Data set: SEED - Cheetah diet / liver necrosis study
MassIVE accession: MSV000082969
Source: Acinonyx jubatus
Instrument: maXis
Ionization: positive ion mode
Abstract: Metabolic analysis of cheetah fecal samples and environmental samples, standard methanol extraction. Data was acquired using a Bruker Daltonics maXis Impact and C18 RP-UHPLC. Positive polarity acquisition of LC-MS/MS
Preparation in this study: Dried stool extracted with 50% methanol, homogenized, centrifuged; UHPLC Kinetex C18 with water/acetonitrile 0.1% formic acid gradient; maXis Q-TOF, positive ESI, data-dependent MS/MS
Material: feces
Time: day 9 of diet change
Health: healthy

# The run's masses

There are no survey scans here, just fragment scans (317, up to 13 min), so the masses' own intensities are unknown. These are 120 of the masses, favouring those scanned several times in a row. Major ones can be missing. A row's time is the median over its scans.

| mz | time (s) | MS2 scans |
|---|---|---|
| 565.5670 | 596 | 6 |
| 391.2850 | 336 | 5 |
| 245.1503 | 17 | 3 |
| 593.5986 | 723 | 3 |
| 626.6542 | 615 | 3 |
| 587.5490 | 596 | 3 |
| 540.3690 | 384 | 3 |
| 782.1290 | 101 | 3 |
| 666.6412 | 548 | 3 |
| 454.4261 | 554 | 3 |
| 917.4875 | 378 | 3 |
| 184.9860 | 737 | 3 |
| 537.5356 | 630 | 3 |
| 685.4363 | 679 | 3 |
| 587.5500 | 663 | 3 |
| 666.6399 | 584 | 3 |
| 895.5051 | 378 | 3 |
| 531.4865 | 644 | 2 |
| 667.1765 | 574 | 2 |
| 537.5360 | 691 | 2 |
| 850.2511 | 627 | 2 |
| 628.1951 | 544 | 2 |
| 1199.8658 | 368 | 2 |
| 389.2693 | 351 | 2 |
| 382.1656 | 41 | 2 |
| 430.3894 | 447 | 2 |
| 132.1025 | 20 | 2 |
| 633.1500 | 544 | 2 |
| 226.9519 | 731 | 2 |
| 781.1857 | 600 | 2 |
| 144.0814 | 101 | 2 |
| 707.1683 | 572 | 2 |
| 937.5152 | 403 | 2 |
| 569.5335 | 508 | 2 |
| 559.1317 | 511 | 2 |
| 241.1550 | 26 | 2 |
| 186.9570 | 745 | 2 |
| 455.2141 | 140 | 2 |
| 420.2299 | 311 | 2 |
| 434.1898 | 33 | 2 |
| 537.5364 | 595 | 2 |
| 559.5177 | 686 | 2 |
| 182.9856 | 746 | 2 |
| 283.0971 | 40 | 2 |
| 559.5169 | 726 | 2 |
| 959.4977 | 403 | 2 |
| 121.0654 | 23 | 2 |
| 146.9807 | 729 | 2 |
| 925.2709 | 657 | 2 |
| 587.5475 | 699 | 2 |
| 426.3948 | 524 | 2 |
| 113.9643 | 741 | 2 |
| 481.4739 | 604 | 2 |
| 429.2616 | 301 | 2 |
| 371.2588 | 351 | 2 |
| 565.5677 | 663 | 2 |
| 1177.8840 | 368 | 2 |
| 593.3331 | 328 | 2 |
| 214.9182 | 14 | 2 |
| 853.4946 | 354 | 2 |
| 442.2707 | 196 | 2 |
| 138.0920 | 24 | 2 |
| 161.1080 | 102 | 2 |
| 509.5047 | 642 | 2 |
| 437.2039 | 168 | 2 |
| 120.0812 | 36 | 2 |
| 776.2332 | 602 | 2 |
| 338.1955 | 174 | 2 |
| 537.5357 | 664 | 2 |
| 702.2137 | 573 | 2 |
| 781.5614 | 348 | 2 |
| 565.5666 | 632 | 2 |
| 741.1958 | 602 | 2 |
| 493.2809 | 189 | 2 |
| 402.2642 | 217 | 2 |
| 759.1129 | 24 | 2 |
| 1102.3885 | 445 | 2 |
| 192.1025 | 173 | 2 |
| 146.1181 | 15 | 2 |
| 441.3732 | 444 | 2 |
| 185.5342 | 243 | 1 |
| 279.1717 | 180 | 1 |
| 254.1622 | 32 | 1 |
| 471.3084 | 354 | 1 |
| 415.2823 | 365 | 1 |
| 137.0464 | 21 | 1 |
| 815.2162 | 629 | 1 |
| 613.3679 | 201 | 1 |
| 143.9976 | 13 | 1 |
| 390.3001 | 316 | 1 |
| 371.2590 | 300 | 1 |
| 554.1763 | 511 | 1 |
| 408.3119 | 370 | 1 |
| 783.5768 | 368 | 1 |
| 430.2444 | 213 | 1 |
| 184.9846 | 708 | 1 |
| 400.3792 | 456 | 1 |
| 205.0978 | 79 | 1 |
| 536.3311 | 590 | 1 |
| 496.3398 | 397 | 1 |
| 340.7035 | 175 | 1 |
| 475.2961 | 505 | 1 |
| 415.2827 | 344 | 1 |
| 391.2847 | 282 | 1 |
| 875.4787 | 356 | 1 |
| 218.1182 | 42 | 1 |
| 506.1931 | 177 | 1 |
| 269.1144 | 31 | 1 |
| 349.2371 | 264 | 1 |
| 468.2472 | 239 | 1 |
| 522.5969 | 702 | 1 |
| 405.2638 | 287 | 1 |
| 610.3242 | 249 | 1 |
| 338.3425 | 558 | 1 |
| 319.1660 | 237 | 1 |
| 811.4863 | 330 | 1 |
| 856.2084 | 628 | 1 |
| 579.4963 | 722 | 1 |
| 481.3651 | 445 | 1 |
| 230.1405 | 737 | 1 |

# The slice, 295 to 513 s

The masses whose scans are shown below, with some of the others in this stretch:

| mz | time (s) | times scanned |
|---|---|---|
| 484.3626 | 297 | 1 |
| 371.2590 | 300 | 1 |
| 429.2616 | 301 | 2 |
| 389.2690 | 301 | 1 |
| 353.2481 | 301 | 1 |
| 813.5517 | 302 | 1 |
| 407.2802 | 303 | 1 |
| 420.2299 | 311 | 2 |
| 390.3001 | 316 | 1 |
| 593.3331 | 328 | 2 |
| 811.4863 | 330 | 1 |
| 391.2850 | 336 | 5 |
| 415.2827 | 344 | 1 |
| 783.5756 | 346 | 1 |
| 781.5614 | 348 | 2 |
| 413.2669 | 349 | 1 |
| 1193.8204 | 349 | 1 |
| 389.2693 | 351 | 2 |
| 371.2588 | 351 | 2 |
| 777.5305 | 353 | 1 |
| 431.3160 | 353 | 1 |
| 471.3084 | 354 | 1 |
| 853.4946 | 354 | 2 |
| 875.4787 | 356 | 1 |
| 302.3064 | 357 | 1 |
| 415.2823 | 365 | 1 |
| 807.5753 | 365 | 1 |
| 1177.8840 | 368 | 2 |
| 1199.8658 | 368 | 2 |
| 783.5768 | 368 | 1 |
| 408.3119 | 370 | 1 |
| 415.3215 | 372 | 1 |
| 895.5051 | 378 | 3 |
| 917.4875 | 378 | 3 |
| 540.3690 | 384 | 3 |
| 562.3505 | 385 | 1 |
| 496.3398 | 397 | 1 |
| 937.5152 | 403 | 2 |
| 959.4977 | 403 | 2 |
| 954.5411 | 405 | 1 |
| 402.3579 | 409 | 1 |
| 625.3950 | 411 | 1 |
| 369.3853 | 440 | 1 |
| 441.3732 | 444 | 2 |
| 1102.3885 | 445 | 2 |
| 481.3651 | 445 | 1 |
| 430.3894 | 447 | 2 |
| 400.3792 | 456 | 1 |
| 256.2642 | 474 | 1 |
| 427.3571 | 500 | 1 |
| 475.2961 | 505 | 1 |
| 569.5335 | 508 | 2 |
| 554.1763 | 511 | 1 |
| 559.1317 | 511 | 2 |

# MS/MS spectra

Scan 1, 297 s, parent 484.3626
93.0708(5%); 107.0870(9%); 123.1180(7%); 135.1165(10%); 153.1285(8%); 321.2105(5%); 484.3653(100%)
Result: Tentative composition C27H50NO6+. A better scan would help confirm this. Estimated probability 0.74.
Fragment ions:
- m/z 93.0708 C7H9+
- m/z 107.0870 C8H11+
- m/z 123.1180 C9H15+
- m/z 135.1165 C10H15+
- m/z 153.1285 C10H17O+
- m/z 484.3653 precursor

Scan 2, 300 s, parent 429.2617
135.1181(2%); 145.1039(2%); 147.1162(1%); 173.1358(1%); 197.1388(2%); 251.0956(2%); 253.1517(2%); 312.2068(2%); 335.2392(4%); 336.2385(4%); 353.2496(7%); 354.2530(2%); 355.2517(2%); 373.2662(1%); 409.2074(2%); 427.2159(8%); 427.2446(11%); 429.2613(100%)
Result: Composition C24H38NaO5+; not identified further.

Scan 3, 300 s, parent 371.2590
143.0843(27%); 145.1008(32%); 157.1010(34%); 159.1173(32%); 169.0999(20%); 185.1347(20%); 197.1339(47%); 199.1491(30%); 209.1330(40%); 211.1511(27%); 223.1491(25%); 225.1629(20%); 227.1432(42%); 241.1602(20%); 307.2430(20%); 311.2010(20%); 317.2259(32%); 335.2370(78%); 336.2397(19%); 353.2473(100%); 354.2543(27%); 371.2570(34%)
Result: Composition C24H35O3+; not identified further.

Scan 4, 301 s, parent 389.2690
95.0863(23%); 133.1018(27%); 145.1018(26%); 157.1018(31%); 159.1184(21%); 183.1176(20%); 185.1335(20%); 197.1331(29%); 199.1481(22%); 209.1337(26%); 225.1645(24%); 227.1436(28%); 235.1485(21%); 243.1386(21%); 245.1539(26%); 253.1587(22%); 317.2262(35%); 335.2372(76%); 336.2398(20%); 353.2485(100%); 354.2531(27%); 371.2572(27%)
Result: Likely 7-Ketodeoxycholic acid, CC(CCC(=O)O)C1CCC2C3C(=O)CC4CC(O)CCC4(C)C3CC(O)C12C (C24H38O5, [M+H-H2O]+). Estimated probability 0.74. Class: Steroids and steroid derivatives.
Fragment ions:
- m/z 95.0863 C7H11+
- m/z 133.1018 C10H13+
- m/z 145.1018 C11H13+
- m/z 157.1018 C12H13+
- m/z 159.1184 C12H15+
- m/z 183.1176 C14H15+
- m/z 185.1335 C14H17+
- m/z 197.1331 C15H17+ (C9H20O4 lost)
- m/z 199.1481 C15H19+ (C9H18O4 lost)
- m/z 209.1337 C16H17+
- m/z 225.1645 C17H21+ (C7H16O4 lost)
- m/z 227.1436 C16H19O+ (C8H18O3 lost)
- m/z 243.1386 C16H19O2+ (C8H18O2 lost)
- m/z 245.1539 C16H21O2+ (C8H16O2 lost)
- m/z 335.2372 C24H31O+ (3 H2O lost)
- m/z 353.2485 C24H33O2+ (2 H2O lost)
Ranked candidates:
- 0.74 7-Ketodeoxycholic acid, CC(CCC(=O)O)C1CCC2C3C(=O)CC4CC(O)CCC4(C)C3CC(O)C12C as [M+H-H2O]+
- 0.04 9(11),(5beta)-Cholenic acid-3alpha-ol-12-one, CC(CCC(=O)O)C1CCC2C3CCC4CC(O)CCC4(C)C3=CC(=O)C12C as [M+H]+
- 0.22 other

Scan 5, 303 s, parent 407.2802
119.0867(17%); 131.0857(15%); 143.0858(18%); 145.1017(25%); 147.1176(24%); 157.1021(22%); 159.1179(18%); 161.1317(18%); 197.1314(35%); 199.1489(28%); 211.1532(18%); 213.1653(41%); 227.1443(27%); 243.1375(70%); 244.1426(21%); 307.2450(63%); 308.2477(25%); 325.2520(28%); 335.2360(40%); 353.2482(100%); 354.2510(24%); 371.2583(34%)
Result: Composition C24H39O5+; not identified further. A better scan would help confirm this.

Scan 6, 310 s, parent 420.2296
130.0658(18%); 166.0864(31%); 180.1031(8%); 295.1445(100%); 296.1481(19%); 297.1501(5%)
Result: Tentative composition C25H30N3O3+. Estimated probability 0.61.
Fragment ions:
- m/z 130.0658 C9H8N+
- m/z 166.0864 C9H12NO2+
- m/z 180.1031 C10H14NO2+
- m/z 295.1445 C18H19N2O2+ (C7H11NO lost)

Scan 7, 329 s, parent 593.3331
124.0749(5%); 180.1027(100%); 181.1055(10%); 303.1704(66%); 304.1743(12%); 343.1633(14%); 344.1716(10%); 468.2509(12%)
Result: [M+H]+ of C33H44N4O6; best candidate, uncertain: Urobilinogen, CCC1=C(C)C(Cc2[nH]c(Cc3[nH]c(CC4NC(=O)C(C)=C4CC)c(C)c3CCC(=O)O)c(CCC(=O)O)c2C)NC1=O. Estimated probability 0.69. Class: Tetrapyrroles and derivatives.
Fragment ions:
- m/z 180.1027 C10H14NO2+
- m/z 303.1704 C17H23N2O3+
- m/z 343.1633 C14H23N4O6+
- m/z 468.2509 C26H34N3O5+ (C7H11NO lost)
Ranked candidates for C33H44N4O6 [M+H]+:
- 0.69 Urobilinogen, CCC1=C(C)C(Cc2[nH]c(Cc3[nH]c(CC4NC(=O)C(C)=C4CC)c(C)c3CCC(=O)O)c(CCC(=O)O)c2C)NC1=O
- 0.06 CCC1=C(C)C(Cc2[nH]c(Cc3[nH]c(CC4NC(=O)C(CC)=C4C)c(C)c3CCC(=O)O)c(CCC(=O)O)c2C)NC1=O
- 0.25 other

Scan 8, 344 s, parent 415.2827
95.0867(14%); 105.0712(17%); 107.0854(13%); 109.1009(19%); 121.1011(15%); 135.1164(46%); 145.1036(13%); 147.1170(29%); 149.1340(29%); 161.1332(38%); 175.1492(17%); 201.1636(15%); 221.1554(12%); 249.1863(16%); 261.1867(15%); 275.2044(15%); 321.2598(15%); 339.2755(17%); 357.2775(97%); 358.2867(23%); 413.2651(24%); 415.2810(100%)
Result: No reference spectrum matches. Formula: undetermined. By mass alone: 161.1332 C12H17+, 147.1170 C11H15+, 121.1011 C9H13+, 109.1009 C8H13+, 107.0854 C8H11+, 95.0867 C7H11+.

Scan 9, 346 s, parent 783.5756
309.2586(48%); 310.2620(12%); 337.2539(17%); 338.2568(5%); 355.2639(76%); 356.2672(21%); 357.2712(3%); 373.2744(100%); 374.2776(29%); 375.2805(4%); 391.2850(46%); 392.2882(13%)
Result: Tentative composition C48H79O8+. A better scan would help confirm this. Estimated probability 0.72.
Fragment ions:
- m/z 309.2586 C23H33+
- m/z 337.2539 C24H33O+
- m/z 355.2639 C24H35O2+
- m/z 373.2744 C24H37O3+
- m/z 391.2850 C24H39O4+
Ranked candidates for C48H78O8 [M+H]+:
- 0.24 CC(CCC(=O)O)C1CCC2C3C(O)CC4CC(OC(=O)CCC(C)C5CCC6C7C(O)CC8CC(O)CCC8(C)C7CC(O)C56C)CCC4(C)C3CCC12C
- 0.06 CC(CCC(=O)OC1CCC2(C)C(C1)CC(O)C1C2CC(O)C2(C)C(C(C)CCC(=O)O)CCC12)C1CCC2C3CCC4CC(O)CCC4(C)C3CC(O)C12C
- 0.05 CC(CCC(=O)OC1CCC2(C)C(C1)CC(O)C1C2CC(O)C2(C)C(C(C)CCC(=O)O)CCC12)C1CCC2C3C(O)CC4CC(O)CCC4(C)C3CCC12C
- 0.65 other

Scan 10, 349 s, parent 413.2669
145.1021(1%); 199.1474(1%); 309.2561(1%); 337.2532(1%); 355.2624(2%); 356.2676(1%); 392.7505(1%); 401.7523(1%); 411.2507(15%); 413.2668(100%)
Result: Composition C24H38NaO4+; not identified further.

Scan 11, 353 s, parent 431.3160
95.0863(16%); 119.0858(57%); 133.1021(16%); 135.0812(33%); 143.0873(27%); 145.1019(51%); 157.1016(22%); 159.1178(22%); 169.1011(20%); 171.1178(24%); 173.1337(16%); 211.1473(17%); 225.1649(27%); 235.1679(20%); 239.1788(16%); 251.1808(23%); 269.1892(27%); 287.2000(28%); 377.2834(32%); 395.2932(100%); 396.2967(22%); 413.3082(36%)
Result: Composition C27H43O4+; not identified further. Estimated probability 1.00. Class: Steroids and steroid derivatives.
Fragment ions:
- m/z 95.0863 C7H11+
- m/z 119.0858 C9H11+
- m/z 133.1021 C10H13+
- m/z 135.0812 C9H11O+
- m/z 145.1019 C11H13+
- m/z 157.1016 C12H13+
- m/z 159.1178 C12H15+
- m/z 169.1011 C13H13+
- m/z 171.1178 C13H15+
- m/z 173.1337 C13H17+
- m/z 225.1649 C17H21+
- m/z 413.3082 C27H41O3+ (H2O lost)
Ranked candidates:
- 0.13 CC(CCCC(C)C1CCC2C3C(O)CC4CC(O)C(O)CC4(C)C3CC(O)C12C)C(=O)O as [M+H-2H2O]+
- 0.05 CC1=C(CCC(C)CO)OC2CC3C4CCC5CC(O)CCC5(C)C4CC(=O)C3(C)C12 as [M+H]+
- 0.82 other

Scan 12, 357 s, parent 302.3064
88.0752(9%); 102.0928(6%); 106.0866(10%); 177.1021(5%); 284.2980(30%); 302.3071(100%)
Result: Composition C18H40NO2+; not identified further.

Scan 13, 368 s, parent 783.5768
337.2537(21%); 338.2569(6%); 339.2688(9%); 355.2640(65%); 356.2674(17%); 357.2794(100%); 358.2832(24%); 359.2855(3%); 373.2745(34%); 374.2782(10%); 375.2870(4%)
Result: Tentatively CC(CCC(=O)O)C1CCC2C3C(O)CC4CC(OC(=O)CCC(C)C5CCC6C7C(O)CC8CC(O)CCC8(C)C7CC(O)C56C)CCC4(C)C3CCC12C or a related isomer (C48H78O8, [M+H]+). Estimated probability 0.52.
Fragment ions:
- m/z 337.2537 C24H33O+
- m/z 339.2688 C24H35O+
- m/z 355.2640 C24H35O2+
- m/z 357.2794 C24H37O2+
- m/z 373.2745 C24H37O3+
Ranked candidates for C48H78O8 [M+H]+:
- 0.38 CC(CCC(=O)O)C1CCC2C3C(O)CC4CC(OC(=O)CCC(C)C5CCC6C7C(O)CC8CC(O)CCC8(C)C7CC(O)C56C)CCC4(C)C3CCC12C
- 0.10 CC(CCC(=O)OC1CCC2(C)C(C1)CC(O)C1C2CC(O)C2(C)C(C(C)CCC(=O)O)CCC12)C1CCC2C3CCC4CC(O)CCC4(C)C3CC(O)C12C
- 0.07 CC(CCC(=O)OC1CCC2(C)C(C1)CC(O)C1C2CC(O)C2(C)C(C(C)CCC(=O)O)CCC12)C1CCC2C3C(O)CC4CC(O)CCC4(C)C3CCC12C
- 0.45 other

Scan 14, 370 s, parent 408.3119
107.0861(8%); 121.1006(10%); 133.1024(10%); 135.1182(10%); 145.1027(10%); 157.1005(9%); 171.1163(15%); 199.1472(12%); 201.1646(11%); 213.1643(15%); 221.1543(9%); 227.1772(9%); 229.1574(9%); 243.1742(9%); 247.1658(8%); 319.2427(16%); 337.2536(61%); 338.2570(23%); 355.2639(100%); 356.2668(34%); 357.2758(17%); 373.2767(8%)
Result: Tentatively 7alpha-hydroxy-3-oxo-5beta-cholan-24-oate, CC(CCC(=O)O)C1CCC2C3C(O)CC4CC(=O)CCC4(C)C3CCC12C or a related isomer (C24H38O4, [M+NH4]+). Estimated probability 0.66. Class: Steroids and steroid derivatives.
Fragment ions:
- m/z 107.0861 C8H11+
- m/z 133.1024 C10H13+
- m/z 135.1182 C10H15+
- m/z 145.1027 C11H13+
- m/z 201.1646 C15H21+
- m/z 213.1643 C16H21+
- m/z 221.1543 C14H21O2+ (C10H21NO2 lost)
- m/z 319.2427 C24H31+
- m/z 337.2536 C24H33O+
- m/z 355.2639 C24H35O2+ (2 H2O + NH3 lost)
- m/z 373.2767 C24H37O3+ (H2O + NH3 lost)
Ranked candidates for C24H38O4 [M+NH4]+:
- 0.40 7alpha-hydroxy-3-oxo-5beta-cholan-24-oate, CC(CCC(=O)O)C1CCC2C3C(O)CC4CC(=O)CCC4(C)C3CCC12C
- 0.24 12alpha-hydroxy-3-oxo-5beta-cholan-24-oate, CC(CCC(=O)O)C1CCC2C3CCC4CC(=O)CCC4(C)C3CC(O)C12C
- 0.06 3beta-Hydroxy-11-oxo-5beta-cholan-24-oic Acid, CC(CCC(=O)O)C1CCC2C3CCC4CC(O)CCC4(C)C3C(=O)CC12C
- 0.05 CC(CCC(=O)O)C1CCC2C3CC(=O)C4CC(O)CCC4(C)C3CCC12C
- 0.25 other

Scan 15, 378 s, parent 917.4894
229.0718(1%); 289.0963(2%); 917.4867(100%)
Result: Composition C47H74NaO16+; not identified further. Another ion of the same compound would help confirm this.

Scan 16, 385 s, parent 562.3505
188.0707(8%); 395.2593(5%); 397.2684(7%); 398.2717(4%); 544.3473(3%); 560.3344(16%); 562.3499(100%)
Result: Composition C33H49NNaO5+; not identified further. A better scan would help confirm this.

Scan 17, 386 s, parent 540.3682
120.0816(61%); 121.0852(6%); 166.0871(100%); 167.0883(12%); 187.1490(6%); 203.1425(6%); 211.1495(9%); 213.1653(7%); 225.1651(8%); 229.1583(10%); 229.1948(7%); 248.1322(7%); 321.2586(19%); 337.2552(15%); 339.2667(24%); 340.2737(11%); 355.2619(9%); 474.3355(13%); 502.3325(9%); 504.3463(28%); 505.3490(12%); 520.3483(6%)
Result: Likely Phe-DCA, CC(CCC(=O)NC(Cc1ccccc1)C(=O)O)C1CCC2C3CCC4CC(O)CCC4(C)C3CC(O)C12C (C33H49NO5, [M+H]+). Estimated probability 0.70.
Fragment ions:
- m/z 120.0816 C8H10N+ phenylalanine immonium
- m/z 166.0871 C9H12NO2+ (piece *NC(Cc1ccccc1)C(=O)O)
- m/z 187.1490 C14H19+
- m/z 211.1495 C16H19+
- m/z 213.1653 C16H21+
- m/z 225.1651 C17H21+
- m/z 321.2586 C24H33+
- m/z 337.2552 C24H33O+
- m/z 474.3355 C29H46O5+•
Ranked candidates for C33H49NO5 [M+H]+:
- 0.70 Phe-DCA, CC(CCC(=O)NC(Cc1ccccc1)C(=O)O)C1CCC2C3CCC4CC(O)CCC4(C)C3CC(O)C12C
- 0.04 Phenylalanine conjugated chenodeoxycholic acid, CC(CCC(=O)NC(Cc1ccccc1)C(=O)O)C1CCC2C3C(O)CC4CC(O)CCC4(C)C3CCC12C
- 0.26 other

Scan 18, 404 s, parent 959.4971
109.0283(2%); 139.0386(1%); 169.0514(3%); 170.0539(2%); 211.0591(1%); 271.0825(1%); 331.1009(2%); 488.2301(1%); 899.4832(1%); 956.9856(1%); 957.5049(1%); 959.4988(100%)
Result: Composition C49H76NaO17+; not identified further. Another ion of the same compound would help confirm this.

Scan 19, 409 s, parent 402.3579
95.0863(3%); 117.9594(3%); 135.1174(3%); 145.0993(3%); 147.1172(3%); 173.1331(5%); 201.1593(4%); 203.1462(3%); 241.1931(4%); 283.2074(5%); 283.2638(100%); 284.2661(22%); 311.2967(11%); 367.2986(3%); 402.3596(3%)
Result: Tentative composition C23H48NO4+. Estimated probability 0.80.
Fragment ions:
- m/z 173.1331 C13H17+
- m/z 283.2638 C18H35O2+ (C5H13NO2 lost)
- m/z 311.2967 C20H39O2+ (C3H9NO2 lost)
- m/z 402.3596 precursor

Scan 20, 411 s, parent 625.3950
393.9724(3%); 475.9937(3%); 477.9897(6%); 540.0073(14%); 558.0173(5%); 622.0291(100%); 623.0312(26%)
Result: Tentative composition C34H57O10+. This spectrum alone may not be enough to confirm it. Much of the strong signal is not assigned to this ion.

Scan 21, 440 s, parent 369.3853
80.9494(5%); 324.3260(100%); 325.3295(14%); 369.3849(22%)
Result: Likely Stearamidopropyl dimethylamine, CCCCCCCCCCCCCCCCCC(=O)NCCCN(C)C or a close isomer (C23H48N2O, [M+H]+). Estimated probability 0.78. Class: Fatty Acyls.
Fragment ions:
- m/z 324.3260 C21H42NO+ (C2H7N lost)
- m/z 369.3849 precursor

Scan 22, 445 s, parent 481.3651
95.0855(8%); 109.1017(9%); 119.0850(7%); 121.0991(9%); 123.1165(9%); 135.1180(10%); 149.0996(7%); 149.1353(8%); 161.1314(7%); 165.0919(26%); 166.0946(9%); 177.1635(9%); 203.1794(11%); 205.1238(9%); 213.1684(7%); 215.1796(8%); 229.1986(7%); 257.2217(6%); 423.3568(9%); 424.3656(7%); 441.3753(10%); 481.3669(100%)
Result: Likely formula C30H50O3 ([M+Na]+, ion C30H50NaO3+). A better scan would help confirm this. Estimated probability 0.78.
Fragment ions:
- m/z 95.0855 C7H11+
- m/z 109.1017 C8H13+
- m/z 123.1165 C9H15+
- m/z 135.1180 C10H15+
- m/z 165.0919 C10H13O2+
- m/z 203.1794 C15H23+
- m/z 205.1238 C13H17O2+
- m/z 215.1796 C16H23+
- m/z 441.3753 C30H49O2+ (HNaO lost)
- m/z 481.3669 precursor

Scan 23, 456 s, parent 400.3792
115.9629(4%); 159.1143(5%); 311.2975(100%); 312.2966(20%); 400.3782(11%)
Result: Composition C24H50NO3+; not identified further. A better scan would help confirm this.

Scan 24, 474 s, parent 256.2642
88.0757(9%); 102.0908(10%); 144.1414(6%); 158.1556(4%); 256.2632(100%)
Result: Tentatively 6-methyl-N-octylheptanamide, CCCCCCCCNC(=O)CCCCC(C)C or a related isomer (C16H33NO, [M+H]+). Estimated probability 0.51.
Fragment ions:
- m/z 88.0757 C4H10NO+ (C12H24 lost)
- m/z 102.0908 C5H12NO+ (C11H22 lost)
- m/z 158.1556 C9H20NO+ (C7H14 lost)
- m/z 256.2632 precursor

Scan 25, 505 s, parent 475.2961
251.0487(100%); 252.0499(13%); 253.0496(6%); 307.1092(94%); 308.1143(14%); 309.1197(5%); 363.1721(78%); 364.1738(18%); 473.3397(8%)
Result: Likely formula C28H43O4P ([M+H]+, ion C28H44O4P+). Estimated probability 0.89. Class: Organic phosphoric acids and derivatives.
Fragment ions:
- m/z 251.0487 C12H12O4P+
- m/z 363.1721 C20H28O4P+ (C8H16 lost)

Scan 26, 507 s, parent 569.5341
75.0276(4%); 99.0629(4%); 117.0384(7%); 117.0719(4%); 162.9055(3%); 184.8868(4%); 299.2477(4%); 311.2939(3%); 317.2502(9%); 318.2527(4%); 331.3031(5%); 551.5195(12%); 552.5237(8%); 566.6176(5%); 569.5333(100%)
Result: Reads as inorganic or metal-containing ion. A better scan would help confirm this. Estimated probability 0.78.

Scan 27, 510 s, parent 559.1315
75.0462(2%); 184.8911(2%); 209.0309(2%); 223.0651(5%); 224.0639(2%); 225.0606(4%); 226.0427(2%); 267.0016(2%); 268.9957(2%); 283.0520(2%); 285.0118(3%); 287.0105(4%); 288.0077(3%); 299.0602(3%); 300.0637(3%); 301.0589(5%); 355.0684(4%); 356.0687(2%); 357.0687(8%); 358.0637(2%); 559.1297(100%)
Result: Reads as siloxane background ion. A better scan would help confirm this. Estimated probability 0.93.

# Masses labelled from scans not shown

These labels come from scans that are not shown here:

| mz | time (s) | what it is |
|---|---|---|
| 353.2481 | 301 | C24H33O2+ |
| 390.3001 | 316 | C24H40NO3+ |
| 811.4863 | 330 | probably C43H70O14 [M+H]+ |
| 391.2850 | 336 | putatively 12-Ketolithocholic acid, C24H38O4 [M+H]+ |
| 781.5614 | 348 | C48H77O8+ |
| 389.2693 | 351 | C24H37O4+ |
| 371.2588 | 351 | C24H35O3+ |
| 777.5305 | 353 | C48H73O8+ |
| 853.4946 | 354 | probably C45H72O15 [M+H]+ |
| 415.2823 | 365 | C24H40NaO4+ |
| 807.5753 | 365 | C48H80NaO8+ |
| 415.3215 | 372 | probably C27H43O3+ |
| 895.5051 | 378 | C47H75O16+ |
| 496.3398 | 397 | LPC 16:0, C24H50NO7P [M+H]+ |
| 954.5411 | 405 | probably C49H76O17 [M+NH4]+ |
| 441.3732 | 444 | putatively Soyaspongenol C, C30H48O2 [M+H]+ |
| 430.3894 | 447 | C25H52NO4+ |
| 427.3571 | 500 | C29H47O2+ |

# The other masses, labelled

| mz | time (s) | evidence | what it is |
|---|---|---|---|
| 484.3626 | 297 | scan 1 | tentatively C27H50NO6+ |
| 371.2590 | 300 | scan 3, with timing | probably [M+H-2H2O]+ of the molecule that gives 389.2690 (likely 7-Ketodeoxycholic acid) |
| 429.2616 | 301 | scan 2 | probably C24H38NaO5+ |
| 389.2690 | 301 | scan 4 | likely 7-Ketodeoxycholic acid, C24H38O5 [M+H-H2O]+ |
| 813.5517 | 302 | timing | probably [2M+H]+ of the molecule that gives 389.2690 (likely 7-Ketodeoxycholic acid) |
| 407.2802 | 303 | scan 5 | probably C24H39O5+ |
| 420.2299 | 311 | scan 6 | tentatively C25H30N3O3+ |
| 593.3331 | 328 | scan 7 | tentatively Urobilinogen, C33H44N4O6 [M+H]+ |
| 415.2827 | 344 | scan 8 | unknown |
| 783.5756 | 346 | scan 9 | tentatively C48H79O8+ |
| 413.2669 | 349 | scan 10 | probably C24H38NaO4+ |
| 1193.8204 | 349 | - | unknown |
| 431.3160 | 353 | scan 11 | C27H43O4+ |
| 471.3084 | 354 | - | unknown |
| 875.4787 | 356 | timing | probably [M+Na]+ of the molecule that gives 853.4946 (C45H72O15) |
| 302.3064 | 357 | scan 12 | probably C18H40NO2+ |
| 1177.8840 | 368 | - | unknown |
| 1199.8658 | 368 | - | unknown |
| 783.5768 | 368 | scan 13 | tentatively CC(CCC(=O)O)C1CCC2C3C(O)CC4CC(OC(=O)CCC(C)C5CCC6C7C(O)CC8CC(O)CCC8(C)C7CC(O)C56C)CCC4(C)C3CCC12C or an isomer, C48H78O8 [M+H]+ |
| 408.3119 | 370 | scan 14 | tentatively 7alpha-hydroxy-3-oxo-5beta-cholan-24-oate or an isomer, C24H38O4 [M+NH4]+ |
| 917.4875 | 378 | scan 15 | probably C47H74NaO16+ |
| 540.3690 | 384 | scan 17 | likely Phe-DCA, C33H49NO5 [M+H]+ |
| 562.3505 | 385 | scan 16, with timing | probably [M+Na]+ of the molecule that gives 540.3690 (likely Phe-DCA) |
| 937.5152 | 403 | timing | probably [M+H]+ of the molecule that gives 954.5411 (C49H76O17) |
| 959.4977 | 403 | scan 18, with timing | probably [M+Na]+ of the molecule that gives 954.5411 (C49H76O17) |
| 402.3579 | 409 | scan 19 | tentatively C23H48NO4+ |
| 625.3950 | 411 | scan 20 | tentatively C34H57O10+ (the spectrum may be mixed) |
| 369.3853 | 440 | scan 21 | likely Stearamidopropyl dimethylamine or an isomer, C23H48N2O [M+H]+, usually a lab contaminant |
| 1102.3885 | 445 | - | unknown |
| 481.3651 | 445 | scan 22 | probably C30H50O3 [M+Na]+ |
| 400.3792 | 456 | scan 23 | probably C24H50NO3+ |
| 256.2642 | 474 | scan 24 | tentatively 6-methyl-N-octylheptanamide or an isomer, C16H33NO [M+H]+ |
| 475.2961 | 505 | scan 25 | probably C28H43O4P [M+H]+ |
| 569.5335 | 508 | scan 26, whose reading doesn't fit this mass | unknown |
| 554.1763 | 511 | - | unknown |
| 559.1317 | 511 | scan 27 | probably a siloxane background ion |

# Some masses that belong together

- At 301 s, 3 masses probably come from one molecule, likely 7-Ketodeoxycholic acid (C24H38O5): 389.2690 [M+H-H2O]+, 371.2590 [M+H-2H2O]+ and 813.5517 [2M+H]+.
- At 354 s, 2 masses probably come from one molecule, C45H72O15: 853.4946 [M+H]+ and 875.4787 [M+Na]+.
- At 384 s, 2 masses probably come from one molecule, likely Phe-DCA (C33H49NO5): 540.3690 [M+H]+ and 562.3505 [M+Na]+.
- At 405 s, 3 masses probably come from one molecule, C49H76O17: 954.5411 [M+NH4]+, 937.5152 [M+H]+ and 959.4977 [M+Na]+.